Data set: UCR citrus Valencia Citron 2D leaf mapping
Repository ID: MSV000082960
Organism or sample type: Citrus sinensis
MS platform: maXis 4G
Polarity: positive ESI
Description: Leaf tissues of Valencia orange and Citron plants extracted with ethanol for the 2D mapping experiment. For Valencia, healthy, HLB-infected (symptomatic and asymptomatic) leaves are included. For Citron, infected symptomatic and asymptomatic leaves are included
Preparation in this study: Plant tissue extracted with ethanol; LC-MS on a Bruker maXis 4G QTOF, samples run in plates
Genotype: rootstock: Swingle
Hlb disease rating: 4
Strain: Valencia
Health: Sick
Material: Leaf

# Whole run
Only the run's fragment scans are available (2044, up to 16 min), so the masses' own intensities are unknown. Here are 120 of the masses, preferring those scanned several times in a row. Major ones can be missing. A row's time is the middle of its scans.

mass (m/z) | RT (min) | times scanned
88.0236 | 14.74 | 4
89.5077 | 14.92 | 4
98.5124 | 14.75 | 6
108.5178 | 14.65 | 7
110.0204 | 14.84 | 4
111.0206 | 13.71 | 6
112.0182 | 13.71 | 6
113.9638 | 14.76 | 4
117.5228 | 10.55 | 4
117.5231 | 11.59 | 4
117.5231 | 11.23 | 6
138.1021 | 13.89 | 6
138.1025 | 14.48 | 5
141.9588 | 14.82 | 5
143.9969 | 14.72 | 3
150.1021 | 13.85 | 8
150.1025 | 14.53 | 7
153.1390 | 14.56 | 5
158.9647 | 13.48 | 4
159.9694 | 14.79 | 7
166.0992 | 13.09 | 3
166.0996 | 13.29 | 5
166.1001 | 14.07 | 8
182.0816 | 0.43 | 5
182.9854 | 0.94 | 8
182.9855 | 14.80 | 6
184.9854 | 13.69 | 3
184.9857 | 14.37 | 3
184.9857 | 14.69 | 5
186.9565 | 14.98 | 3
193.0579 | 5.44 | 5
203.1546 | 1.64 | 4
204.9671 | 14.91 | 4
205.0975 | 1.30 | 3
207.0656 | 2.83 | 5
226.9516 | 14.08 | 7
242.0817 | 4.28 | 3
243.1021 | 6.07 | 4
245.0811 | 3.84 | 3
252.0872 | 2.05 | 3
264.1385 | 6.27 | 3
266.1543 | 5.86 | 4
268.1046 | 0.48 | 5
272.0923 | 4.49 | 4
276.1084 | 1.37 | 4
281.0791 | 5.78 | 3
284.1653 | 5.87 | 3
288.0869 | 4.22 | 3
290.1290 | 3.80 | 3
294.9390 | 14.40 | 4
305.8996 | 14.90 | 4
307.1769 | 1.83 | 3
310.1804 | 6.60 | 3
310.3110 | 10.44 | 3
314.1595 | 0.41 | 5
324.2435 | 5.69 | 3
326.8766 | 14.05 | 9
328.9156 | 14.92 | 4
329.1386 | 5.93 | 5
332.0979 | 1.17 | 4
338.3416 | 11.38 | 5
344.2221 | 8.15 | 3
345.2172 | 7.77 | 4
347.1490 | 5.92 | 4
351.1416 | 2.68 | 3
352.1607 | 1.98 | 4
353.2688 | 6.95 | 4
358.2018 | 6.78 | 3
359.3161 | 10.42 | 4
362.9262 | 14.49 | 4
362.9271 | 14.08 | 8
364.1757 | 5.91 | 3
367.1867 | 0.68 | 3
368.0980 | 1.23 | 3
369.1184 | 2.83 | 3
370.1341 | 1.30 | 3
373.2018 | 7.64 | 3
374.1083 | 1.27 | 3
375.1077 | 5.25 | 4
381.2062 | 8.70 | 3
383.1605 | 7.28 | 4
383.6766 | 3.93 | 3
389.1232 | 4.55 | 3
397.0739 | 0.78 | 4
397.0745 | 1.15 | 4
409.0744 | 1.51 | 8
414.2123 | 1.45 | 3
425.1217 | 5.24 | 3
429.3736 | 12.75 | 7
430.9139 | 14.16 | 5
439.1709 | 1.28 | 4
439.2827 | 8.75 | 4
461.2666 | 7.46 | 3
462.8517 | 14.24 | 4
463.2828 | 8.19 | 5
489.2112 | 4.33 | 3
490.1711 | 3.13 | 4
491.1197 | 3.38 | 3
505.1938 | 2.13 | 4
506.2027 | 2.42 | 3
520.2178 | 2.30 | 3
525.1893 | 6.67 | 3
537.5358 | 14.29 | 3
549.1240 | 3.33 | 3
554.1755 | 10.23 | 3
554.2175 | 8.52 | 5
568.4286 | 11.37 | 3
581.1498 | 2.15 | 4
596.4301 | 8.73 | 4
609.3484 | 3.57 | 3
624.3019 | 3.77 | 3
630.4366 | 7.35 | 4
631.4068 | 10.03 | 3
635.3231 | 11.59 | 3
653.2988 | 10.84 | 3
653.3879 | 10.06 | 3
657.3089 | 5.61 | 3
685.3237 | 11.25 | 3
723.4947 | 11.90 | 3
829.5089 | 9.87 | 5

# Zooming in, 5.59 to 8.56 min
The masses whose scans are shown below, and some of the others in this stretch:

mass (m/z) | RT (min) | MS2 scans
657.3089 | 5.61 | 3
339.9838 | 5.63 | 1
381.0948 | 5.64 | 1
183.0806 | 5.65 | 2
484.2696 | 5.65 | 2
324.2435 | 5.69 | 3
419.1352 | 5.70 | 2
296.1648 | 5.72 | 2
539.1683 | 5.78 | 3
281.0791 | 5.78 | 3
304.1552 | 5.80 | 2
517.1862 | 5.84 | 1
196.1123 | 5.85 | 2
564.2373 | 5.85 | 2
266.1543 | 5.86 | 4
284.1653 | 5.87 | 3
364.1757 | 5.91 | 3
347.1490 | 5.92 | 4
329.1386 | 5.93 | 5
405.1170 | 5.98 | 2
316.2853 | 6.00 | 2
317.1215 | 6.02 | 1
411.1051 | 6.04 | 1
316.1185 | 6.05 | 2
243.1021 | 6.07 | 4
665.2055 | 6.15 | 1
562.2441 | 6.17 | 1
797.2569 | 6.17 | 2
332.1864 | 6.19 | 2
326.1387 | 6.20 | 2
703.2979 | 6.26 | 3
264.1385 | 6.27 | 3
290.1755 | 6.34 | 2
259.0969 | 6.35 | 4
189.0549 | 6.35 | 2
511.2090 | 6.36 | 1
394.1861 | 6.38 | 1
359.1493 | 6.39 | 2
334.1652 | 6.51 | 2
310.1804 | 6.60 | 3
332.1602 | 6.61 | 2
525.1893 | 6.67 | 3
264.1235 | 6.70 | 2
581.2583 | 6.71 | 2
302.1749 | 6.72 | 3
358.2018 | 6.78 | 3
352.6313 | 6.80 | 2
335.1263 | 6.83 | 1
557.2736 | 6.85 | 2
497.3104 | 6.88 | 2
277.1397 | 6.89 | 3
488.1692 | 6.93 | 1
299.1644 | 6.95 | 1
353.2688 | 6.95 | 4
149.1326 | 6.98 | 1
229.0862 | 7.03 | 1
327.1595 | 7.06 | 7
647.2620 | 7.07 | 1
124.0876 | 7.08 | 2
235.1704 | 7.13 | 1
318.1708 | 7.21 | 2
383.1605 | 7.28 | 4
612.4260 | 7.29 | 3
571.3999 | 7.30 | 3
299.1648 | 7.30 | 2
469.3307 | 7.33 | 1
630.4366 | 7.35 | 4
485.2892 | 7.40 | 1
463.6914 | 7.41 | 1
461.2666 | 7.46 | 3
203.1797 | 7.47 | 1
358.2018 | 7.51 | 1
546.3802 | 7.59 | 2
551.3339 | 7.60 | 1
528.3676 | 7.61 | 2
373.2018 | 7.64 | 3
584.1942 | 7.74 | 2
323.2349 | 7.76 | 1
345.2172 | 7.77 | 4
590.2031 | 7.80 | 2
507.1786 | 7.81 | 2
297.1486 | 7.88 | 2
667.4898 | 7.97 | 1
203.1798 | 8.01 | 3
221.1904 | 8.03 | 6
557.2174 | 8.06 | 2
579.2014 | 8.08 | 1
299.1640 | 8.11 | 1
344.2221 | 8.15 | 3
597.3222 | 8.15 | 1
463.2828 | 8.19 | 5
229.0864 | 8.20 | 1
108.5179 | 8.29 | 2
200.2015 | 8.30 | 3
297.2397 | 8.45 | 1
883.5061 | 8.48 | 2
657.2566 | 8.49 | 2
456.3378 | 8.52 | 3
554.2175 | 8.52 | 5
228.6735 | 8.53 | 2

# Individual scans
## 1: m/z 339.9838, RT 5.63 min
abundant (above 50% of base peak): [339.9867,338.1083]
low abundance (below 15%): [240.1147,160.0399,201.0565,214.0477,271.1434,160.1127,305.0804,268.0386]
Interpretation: Unknown.

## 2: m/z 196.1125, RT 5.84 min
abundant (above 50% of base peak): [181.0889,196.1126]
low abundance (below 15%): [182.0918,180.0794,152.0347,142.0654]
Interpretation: Composition C14H14N+; not identified further. Possibly formed in the source. Estimated probability 0.98.
Peak assignments:
  196.1126 = C14H14N+ precursor
  181.0889 = C13H11N+•
  142.0654 = C10H8N+

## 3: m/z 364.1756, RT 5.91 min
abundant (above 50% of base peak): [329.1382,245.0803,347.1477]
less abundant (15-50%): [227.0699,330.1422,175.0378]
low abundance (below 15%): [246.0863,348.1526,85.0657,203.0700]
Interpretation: Tentatively CC(C)CC(=O)OC1C(O)c2c(ccc3ccc(=O)oc23)OC1(C)C or a related isomer (C19H22O6, [M+NH4]+). Estimated probability 0.51.
Chance of each structure for C19H22O6 [M+NH4]+:
  0.34 CC(C)CC(=O)OC1C(O)c2c(ccc3ccc(=O)oc23)OC1(C)C
  0.08 CC(C)CC(=O)OC1c2c(ccc3ccc(=O)oc23)OC(C)(C)C1O
  0.06 CCC(C)C(=O)OC1C(O)c2c(ccc3ccc(=O)oc23)OC1(C)C
  0.03 CCC(C)C(=O)OC1c2c(ccc3ccc(=O)oc23)OC(C)(C)C1O
  0.49 none of these
Peak assignments:
  329.1382 = C19H21O5+
  245.0803 = C14H13O4+
  203.0700 = C12H11O3+
  85.0657 = C5H9O+

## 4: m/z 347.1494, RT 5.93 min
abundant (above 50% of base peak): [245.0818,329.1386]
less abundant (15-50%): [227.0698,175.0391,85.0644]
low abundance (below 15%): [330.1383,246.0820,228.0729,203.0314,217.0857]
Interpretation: Appears at about the same time as scan 3, and together they fit one molecule, C19H22O6, as [M+NH4]+ there and [M+H]+ here. The ion is then C19H23O6+.
Chance of each structure for C19H22O6 [M+H]+:
  0.47 CC(C)CC(=O)OC1C(O)c2c(ccc3ccc(=O)oc23)OC1(C)C
  0.08 CCC(C)C(=O)OC1C(O)c2c(ccc3ccc(=O)oc23)OC1(C)C
  0.03 CC(C)CC(=O)OC1c2c(ccc3ccc(=O)oc23)OC(C)(C)C1O
  0.42 none of these
Peak assignments:
  329.1386 = C19H21O5+
  245.0818 = C14H13O4+
  227.0698 = C14H11O3+
  217.0857 = C13H13O3+
  175.0391 = C10H7O3+
  85.0644 = C5H9O+

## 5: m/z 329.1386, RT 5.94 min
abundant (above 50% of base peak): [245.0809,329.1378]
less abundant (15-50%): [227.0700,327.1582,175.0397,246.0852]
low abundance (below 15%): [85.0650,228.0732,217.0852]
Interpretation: Elutes with scan 3, and together they fit one molecule, C19H22O6, as [M+NH4]+ there and [M+H-H2O]+ here. So this ion is probably C19H21O5+.
Chance of each structure for C19H22O6 [M+H-H2O]+:
  0.13 CC(C)CC(=O)OC1C(O)c2c(ccc3ccc(=O)oc23)OC1(C)C
  0.87 none of these
Peak assignments:
  329.1378 = C19H21O5+ precursor
  245.0809 = C14H13O4+
  227.0700 = C14H11O3+
  175.0397 = C10H7O3+
  85.0650 = C5H9O+

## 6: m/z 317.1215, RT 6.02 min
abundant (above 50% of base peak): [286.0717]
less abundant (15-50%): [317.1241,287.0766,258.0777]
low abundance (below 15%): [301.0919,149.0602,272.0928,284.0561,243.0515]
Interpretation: Ion C17H18NO5+, likely [M+H]+ of C17H17NO5; structure open. What was isolated is the M+1 isotope of that ion. Estimated probability 0.78.

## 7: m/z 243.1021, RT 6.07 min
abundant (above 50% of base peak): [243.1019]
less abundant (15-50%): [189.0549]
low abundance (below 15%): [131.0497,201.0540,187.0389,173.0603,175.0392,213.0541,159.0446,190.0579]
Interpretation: Composition C15H15O3+; not identified further. Estimated probability 1.00.
Peak assignments:
  243.1019 = C15H15O3+ precursor
  213.0541 = C13H9O3+
  189.0549 = C11H9O3+
  187.0389 = C11H7O3+
  175.0392 = C10H7O3+
  173.0603 = C11H9O2+
  159.0446 = C10H7O2+
  131.0497 = C9H7O+

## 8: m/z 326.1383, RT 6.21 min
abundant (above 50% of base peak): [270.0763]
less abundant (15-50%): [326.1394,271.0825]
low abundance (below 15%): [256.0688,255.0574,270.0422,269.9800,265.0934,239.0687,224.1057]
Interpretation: Ion formula probably C19H20NO4+. A better scan would help confirm this. Estimated probability 0.80.
Chance of each structure for C19H19NO4 [M+H]+:
  0.10 Junosine, CC(C)=CCc1c(O)cc2c(c1O)c(=O)c1cccc(O)c1n2C
  0.06 Glycocitrine-I, CC(C)=CCc1c(O)cc(O)c2c(=O)c3cccc(O)c3n(C)c12
  0.06 Buxifoliadine C, COc1cc2[nH]c3c(O)cccc3c(=O)c2c(O)c1CC=C(C)C
  0.78 none of these
Peak assignments:
  326.1394 = C19H20NO4+ precursor
  270.0763 = C15H12NO4+

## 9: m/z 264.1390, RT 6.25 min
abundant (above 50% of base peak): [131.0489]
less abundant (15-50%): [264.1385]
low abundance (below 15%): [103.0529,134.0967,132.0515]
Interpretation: Formula candidates: C18H18NO+, score 0.85. Under C18H18NO+: assigned ions: 134.0967 C9H12N+, 131.0489 C9H7O+.

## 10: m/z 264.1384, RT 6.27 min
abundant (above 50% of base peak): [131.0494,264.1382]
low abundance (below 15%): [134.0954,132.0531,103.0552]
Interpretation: Composition C18H18NO+; not identified further. Estimated probability 0.97.
Peak assignments:
  264.1382 = C18H18NO+ precursor
  131.0494 = C9H7O+
  103.0552 = C8H7+

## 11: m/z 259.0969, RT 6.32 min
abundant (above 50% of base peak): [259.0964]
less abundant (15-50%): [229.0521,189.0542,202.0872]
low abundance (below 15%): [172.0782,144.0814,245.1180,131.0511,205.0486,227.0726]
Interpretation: Composition C15H15O4+; not identified further. A better scan would help confirm this.

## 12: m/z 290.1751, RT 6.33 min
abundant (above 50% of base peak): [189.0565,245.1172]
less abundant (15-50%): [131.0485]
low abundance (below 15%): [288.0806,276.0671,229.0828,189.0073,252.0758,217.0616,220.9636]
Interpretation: Ion formula probably C17H24NO3+. Much of the strong signal is not assigned to this ion.

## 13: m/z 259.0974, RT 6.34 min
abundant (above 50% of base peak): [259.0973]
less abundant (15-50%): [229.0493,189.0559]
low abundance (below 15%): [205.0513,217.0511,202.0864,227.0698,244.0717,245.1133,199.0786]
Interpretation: Ion C15H15O4+, likely [M+H]+ of C15H14O4; structure open.

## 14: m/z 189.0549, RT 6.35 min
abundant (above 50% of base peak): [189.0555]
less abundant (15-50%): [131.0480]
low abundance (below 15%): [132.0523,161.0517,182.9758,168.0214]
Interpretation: Composition C11H9O3+; not identified further. A better scan would help confirm this.

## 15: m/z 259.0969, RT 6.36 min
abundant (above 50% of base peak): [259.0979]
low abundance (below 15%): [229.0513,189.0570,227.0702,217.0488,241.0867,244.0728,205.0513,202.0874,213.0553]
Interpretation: Composition C15H15O4+; not identified further.

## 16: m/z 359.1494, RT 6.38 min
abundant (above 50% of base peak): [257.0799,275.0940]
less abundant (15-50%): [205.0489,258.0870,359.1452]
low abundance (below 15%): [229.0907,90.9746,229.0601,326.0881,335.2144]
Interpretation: Ion C20H23O6+, likely [M+H]+ of C20H22O6; structure open.

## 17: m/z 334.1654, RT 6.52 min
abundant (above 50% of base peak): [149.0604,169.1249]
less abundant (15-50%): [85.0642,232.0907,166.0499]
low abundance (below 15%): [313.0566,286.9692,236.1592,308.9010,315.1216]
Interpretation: Composition C18H24NO5+; not identified further. Estimated probability 0.91.
Peak assignments:
  166.0499 = C8H8NO3+
  149.0604 = C9H9O2+
  85.0642 = C5H9O+

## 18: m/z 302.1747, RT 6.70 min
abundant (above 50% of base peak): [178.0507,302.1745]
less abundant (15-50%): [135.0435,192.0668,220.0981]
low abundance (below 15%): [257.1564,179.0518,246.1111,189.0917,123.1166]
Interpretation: Ion C18H24NO3+, likely [M+H]+ of C18H23NO3; structure open. Estimated probability 0.96.
Peak assignments:
  302.1745 = C18H24NO3+ precursor
  220.0981 = C12H14NO3+
  192.0668 = C10H10NO3+
  189.0917 = C12H13O2+
  178.0507 = C9H8NO3+
  135.0435 = C8H7O2+
  123.1166 = C9H15+

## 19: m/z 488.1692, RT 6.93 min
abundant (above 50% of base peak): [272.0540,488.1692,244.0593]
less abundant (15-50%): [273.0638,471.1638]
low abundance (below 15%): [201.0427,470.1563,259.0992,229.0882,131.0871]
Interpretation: Best formula C22H23F2N7O2S as [M+H]+; not identified further.
Peak assignments:
  488.1692 = C22H24F2N7O2S+ precursor
  471.1638 = C22H23F2N7OS+•
  470.1563 = C22H22F2N7OS+
  273.0638 = C12H13F2NO2S+•
  244.0593 = C14H11FNS+
  131.0871 = C7H12FO+

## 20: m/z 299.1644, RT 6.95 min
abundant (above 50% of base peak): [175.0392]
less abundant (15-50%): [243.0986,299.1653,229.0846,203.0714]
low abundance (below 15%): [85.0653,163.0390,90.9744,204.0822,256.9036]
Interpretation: Ion C19H23O3+, likely [M+H]+ of C19H22O3; structure open. Estimated probability 0.80.
Chance of each structure for C19H22O3 [M+H]+:
  0.05 8-geranylumbelliferone, CC(C)=CCCC(C)=CCc1c(O)ccc2ccc(=O)oc12
  0.04 3-(3,7-dimethylocta-1,6-dien-3-yl)-4-hydroxychromen-2-one, C=CC(C)(CCC=C(C)C)c1c(O)c2ccccc2oc1=O
  0.03 CC(C)=CCCC1(C)CCc2cc3ccc(=O)oc3cc2O1
  0.03 ostruthin, CC(C)=CCCC(C)=CCc1cc2ccc(=O)oc2cc1O
  0.85 none of these
Peak assignments:
  299.1653 = C19H23O3+ precursor
  203.0714 = C12H11O3+
  175.0392 = C10H7O3+
  163.0390 = C9H7O3+
  85.0653 = C5H9O+

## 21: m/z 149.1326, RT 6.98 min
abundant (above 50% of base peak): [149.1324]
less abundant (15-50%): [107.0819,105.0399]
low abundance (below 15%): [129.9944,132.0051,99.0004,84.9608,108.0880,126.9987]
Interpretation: Ion formula probably C11H17+. A better scan would help confirm this.

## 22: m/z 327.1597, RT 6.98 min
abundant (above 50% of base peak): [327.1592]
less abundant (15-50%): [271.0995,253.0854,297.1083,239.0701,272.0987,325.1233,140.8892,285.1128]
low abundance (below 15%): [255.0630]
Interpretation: Ion C20H23O4+, likely [M+H]+ of C20H22O4; structure open. Much of the strong signal is not assigned to this ion.

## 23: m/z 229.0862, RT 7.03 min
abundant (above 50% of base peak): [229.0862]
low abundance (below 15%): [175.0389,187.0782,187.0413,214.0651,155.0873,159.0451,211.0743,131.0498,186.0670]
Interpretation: Composition C14H13O3+; not identified further. A better scan would help confirm this.

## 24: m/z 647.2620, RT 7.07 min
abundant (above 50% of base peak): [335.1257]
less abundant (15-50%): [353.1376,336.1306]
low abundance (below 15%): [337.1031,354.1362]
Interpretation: Composition C38H40NaO8+; not identified further. Estimated probability 0.97.
Peak assignments:
  353.1376 = C19H22NaO5+
  335.1257 = C19H20NaO4+

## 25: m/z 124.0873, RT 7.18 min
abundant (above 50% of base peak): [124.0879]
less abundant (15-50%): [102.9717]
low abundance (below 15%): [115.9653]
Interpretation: Ion formula probably C6H10N3+. A better scan would help confirm this.

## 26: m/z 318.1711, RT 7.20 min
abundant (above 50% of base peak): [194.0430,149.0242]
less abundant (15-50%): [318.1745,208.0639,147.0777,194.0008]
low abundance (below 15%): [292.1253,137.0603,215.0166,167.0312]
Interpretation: Composition C18H24NO4+; not identified further. A better scan would help confirm this.

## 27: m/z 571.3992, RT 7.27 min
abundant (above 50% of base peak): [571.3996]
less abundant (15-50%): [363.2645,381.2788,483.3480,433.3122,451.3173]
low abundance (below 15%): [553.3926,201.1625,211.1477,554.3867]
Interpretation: Ion formula probably C35H55O6+.

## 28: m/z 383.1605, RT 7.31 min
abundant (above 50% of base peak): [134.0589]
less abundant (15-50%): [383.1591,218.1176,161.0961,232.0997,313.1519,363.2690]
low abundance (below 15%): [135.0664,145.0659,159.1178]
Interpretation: Ion formula probably C21H23N2O5+. A better scan would help confirm this.

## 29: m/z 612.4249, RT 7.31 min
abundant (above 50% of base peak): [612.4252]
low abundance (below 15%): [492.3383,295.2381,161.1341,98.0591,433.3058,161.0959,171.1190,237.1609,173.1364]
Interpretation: Ion formula probably C37H58NO6+. A better scan would help confirm this.

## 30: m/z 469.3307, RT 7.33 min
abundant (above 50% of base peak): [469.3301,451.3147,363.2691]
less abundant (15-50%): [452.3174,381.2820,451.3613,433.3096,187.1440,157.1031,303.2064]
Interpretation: Composition C30H45O4+; not identified further. A better scan would help confirm this. Much of the strong signal is not assigned to this ion.

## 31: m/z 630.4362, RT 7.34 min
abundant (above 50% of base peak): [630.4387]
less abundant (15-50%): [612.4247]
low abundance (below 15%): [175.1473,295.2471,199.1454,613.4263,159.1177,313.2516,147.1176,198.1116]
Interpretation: Ion formula probably C37H60NO7+. A better scan would help confirm this.

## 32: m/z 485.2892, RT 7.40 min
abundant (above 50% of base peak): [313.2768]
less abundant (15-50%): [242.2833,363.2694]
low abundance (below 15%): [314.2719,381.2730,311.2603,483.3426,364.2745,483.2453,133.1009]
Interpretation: Ion formula probably C22H46O9P+.

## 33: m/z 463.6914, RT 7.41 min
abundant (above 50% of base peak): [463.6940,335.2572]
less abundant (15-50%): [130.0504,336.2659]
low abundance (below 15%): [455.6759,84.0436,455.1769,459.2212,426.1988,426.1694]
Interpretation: By mass alone: 130.0504 C5H8NO3+.

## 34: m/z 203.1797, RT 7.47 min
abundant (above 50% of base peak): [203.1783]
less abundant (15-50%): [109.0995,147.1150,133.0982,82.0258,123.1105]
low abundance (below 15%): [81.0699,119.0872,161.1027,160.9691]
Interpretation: Ion formula probably C15H23+. Much of the strong signal is not assigned to this ion.

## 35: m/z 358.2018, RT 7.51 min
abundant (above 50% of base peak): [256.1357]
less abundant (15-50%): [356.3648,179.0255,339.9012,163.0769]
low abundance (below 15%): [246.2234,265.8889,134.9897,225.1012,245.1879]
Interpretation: Ion formula probably C21H28NO4+. Much of the strong signal is not assigned to this ion.

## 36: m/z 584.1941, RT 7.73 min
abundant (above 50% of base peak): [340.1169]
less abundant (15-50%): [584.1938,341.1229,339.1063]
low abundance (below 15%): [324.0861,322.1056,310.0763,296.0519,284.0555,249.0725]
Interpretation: Composition C33H30NO9+; not identified further. Estimated probability 0.99.
Peak assignments:
  584.1938 = C33H30NO9+ precursor
  340.1169 = C16H20O8+•
  324.0861 = C18H14NO5+
  284.0555 = C15H10NO5+

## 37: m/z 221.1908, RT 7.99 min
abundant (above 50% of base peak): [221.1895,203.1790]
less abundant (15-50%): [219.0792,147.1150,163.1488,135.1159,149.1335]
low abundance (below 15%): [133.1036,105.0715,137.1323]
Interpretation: Composition C15H25O+; not identified further. Estimated probability 0.99.
Peak assignments:
  221.1895 = C15H25O+ precursor
  203.1790 = C15H23+
  163.1488 = C12H19+
  149.1335 = C11H17+
  137.1323 = C10H17+

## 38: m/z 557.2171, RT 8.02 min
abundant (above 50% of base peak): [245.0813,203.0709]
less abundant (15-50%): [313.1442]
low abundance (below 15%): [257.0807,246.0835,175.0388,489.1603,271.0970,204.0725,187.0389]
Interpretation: Ion C33H33O8+, likely [M+H]+ of C33H32O8; structure open. Estimated probability 0.96. Likely class: Coumarins and derivatives.
Chance of each structure for C33H32O8 [M+H]+:
  0.18 C=CC(C)(C)c1c2c(c(OC3c4c(ccc5ccc(=O)oc45)OC(C)(C)C3O)c3ccc(=O)oc13)C=CC(C)(C)O2
  0.82 none of these
Peak assignments:
  313.1442 = C19H21O4+
  271.0970 = C16H15O4+
  257.0807 = C15H13O4+
  245.0813 = C14H13O4+
  203.0709 = C12H11O3+
  187.0389 = C11H7O3+
  175.0388 = C10H7O3+

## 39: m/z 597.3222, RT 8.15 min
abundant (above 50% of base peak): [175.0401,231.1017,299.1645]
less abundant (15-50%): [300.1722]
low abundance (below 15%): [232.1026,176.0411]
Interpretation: Composition C38H45O6+; not identified further. Estimated probability 0.96.
Peak assignments:
  300.1722 = C19H24O3+•
  299.1645 = C19H23O3+
  231.1017 = C14H15O3+
  175.0401 = C10H7O3+

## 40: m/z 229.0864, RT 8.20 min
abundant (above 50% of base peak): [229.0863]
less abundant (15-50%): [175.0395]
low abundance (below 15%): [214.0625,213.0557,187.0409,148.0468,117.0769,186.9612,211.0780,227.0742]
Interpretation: Composition C14H13O3+; not identified further. Estimated probability 1.00.
Peak assignments:
  229.0863 = C14H13O3+ precursor
  214.0625 = C13H10O3+•
  213.0557 = C13H9O3+
  175.0395 = C10H7O3+

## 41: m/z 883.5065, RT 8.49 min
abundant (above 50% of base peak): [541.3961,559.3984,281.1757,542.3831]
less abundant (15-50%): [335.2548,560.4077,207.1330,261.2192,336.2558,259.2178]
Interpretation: Composition C46H75O16+; not identified further. Estimated probability 0.94.
Peak assignments:
  560.4077 = C34H56O6+•
  559.3984 = C34H55O6+
  542.3831 = C30H54O8+•
  541.3961 = C27H57O10+
  281.1757 = C16H25O4+

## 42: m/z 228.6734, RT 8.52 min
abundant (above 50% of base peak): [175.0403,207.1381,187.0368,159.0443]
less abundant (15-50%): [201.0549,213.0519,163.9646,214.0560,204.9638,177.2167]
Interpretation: No annotation.

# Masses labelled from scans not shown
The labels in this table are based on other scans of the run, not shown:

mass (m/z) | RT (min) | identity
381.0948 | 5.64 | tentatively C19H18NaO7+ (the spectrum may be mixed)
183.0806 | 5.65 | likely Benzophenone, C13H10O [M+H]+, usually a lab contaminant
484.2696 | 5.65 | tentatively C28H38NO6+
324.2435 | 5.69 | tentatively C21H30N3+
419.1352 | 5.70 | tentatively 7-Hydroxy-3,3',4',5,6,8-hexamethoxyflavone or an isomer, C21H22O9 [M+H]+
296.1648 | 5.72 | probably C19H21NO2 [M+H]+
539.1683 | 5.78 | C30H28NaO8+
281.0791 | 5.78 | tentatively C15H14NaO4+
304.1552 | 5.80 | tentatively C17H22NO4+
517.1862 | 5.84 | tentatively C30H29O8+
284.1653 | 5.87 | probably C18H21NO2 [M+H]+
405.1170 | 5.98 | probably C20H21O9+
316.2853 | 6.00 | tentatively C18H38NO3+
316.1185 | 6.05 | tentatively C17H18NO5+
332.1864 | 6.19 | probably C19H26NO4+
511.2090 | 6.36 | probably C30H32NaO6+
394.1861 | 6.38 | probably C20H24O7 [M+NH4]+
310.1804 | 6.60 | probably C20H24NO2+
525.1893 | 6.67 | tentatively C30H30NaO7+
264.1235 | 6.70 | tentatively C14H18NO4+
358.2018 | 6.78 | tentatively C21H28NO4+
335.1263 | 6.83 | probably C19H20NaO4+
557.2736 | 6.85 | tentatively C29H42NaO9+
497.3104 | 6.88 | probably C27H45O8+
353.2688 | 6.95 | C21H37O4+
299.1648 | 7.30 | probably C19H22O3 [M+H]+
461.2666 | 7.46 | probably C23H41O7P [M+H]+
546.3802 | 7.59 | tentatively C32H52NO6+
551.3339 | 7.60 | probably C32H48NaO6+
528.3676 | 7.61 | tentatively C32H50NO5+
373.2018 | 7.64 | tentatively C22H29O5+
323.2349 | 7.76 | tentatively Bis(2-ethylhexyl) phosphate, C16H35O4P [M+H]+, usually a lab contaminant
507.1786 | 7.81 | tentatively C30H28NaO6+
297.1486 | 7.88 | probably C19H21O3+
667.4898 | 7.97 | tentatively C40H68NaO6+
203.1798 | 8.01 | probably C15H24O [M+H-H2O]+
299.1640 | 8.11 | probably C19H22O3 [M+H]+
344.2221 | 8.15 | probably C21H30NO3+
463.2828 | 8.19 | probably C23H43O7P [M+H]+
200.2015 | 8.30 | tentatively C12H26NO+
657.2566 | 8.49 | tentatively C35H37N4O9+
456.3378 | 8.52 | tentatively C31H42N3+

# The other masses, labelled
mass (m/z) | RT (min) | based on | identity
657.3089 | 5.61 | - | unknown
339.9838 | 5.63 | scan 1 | unknown
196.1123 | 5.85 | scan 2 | probably C14H14N+
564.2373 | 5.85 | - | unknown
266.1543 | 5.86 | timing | probably [M+H-H2O]+ of the molecule that gives 284.1653 (C18H21NO2)
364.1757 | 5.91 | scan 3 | tentatively CC(C)CC(=O)OC1C(O)c2c(ccc3ccc(=O)oc23)OC1(C)C or an isomer, C19H22O6 [M+NH4]+
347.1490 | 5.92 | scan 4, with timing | probably [M+H]+ of the molecule that gives 364.1757 (C19H22O6)
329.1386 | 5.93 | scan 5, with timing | probably [M+H-H2O]+ of the molecule that gives 364.1757 (C19H22O6)
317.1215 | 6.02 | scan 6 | perhaps an isotope peak of C17H18NO5+
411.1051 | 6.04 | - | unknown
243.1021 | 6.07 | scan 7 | C15H15O3+
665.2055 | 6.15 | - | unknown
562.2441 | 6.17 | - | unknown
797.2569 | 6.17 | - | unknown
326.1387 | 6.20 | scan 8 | tentatively C19H20NO4+
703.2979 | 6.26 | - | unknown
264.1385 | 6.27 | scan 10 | C18H18NO+
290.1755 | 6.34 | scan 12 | tentatively C17H24NO3+ (the spectrum may be mixed)
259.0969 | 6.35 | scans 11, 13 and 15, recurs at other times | probably C15H14O4 [M+H]+ (perhaps background, or a peak's tail)
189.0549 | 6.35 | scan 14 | probably C11H9O3+
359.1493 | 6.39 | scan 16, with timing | probably [M+H-H2O]+ of the molecule that gives 394.1861 (C20H24O7)
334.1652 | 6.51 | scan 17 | C18H24NO5+
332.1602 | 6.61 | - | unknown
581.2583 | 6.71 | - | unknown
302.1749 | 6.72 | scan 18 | probably C18H23NO3 [M+H]+
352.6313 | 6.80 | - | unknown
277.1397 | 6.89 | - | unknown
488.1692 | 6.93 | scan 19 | probably C22H23F2N7O2S [M+H]+
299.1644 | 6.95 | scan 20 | probably C19H22O3 [M+H]+
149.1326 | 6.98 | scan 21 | tentatively C11H17+
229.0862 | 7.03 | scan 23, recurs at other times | probably C14H13O3+ (perhaps background, or a peak's tail)
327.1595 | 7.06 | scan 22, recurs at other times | probably C20H22O4 [M+H]+ (the spectrum may be mixed) (perhaps background, or a peak's tail)
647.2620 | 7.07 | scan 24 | C38H40NaO8+
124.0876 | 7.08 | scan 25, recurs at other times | tentatively C6H10N3+ (perhaps background, or a peak's tail)
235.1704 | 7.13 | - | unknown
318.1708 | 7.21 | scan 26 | probably C18H24NO4+
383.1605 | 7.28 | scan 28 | tentatively C21H23N2O5+
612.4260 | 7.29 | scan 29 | tentatively C37H58NO6+
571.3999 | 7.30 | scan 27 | tentatively C35H55O6+
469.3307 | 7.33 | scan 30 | probably C30H45O4+ (the spectrum may be mixed)
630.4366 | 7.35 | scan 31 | tentatively C37H60NO7+
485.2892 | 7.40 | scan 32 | tentatively C22H46O9P+
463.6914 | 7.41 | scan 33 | unknown
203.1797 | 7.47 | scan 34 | tentatively C15H23+ (the spectrum may be mixed)
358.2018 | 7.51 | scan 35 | tentatively C21H28NO4+ (the spectrum may be mixed)
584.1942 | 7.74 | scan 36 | C33H30NO9+
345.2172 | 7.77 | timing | probably [M+Na]+ of the molecule that gives 323.2349 (tentatively Bis(2-ethylhexyl) phosphate), usually a lab contaminant
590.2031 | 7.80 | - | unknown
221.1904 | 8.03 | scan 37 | C15H25O+
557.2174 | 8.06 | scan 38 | probably C33H32O8 [M+H]+
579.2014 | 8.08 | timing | probably [M+Na]+ of the molecule that gives 557.2174 (C33H32O8)
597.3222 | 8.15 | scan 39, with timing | probably [2M+H]+ of the molecule that gives 299.1640 (C19H22O3)
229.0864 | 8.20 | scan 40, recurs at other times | C14H13O3+ (perhaps background, or a peak's tail)
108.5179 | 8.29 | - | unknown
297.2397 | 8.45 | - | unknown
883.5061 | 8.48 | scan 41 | C46H75O16+
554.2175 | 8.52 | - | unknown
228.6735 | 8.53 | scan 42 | unknown

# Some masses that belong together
- At 5.87 min, 2 masses probably come from one molecule, C18H21NO2: 284.1653 [M+H]+ and 266.1543 [M+H-H2O]+.
- At 5.91 min, 3 masses probably come from one molecule, tentatively CC(C)CC(=O)OC1C(O)c2c(ccc3ccc(=O)oc23)OC1(C)C or an isomer (C19H22O6): 364.1757 [M+NH4]+, 347.1490 [M+H]+ and 329.1386 [M+H-H2O]+.
- At 6.38 min, 2 masses probably come from one molecule, C20H24O7: 394.1861 [M+NH4]+ and 359.1493 [M+H-H2O]+.
- At 7.76 min, 2 masses probably come from one molecule, tentatively Bis(2-ethylhexyl) phosphate (C16H35O4P), usually a lab contaminant: 323.2349 [M+H]+ and 345.2172 [M+Na]+.
- At 8.06 min, 2 masses probably come from one molecule, C33H32O8: 557.2174 [M+H]+ and 579.2014 [M+Na]+.
- At 8.11 min, 2 masses probably come from one molecule, C19H22O3: 299.1640 [M+H]+ and 597.3222 [2M+H]+.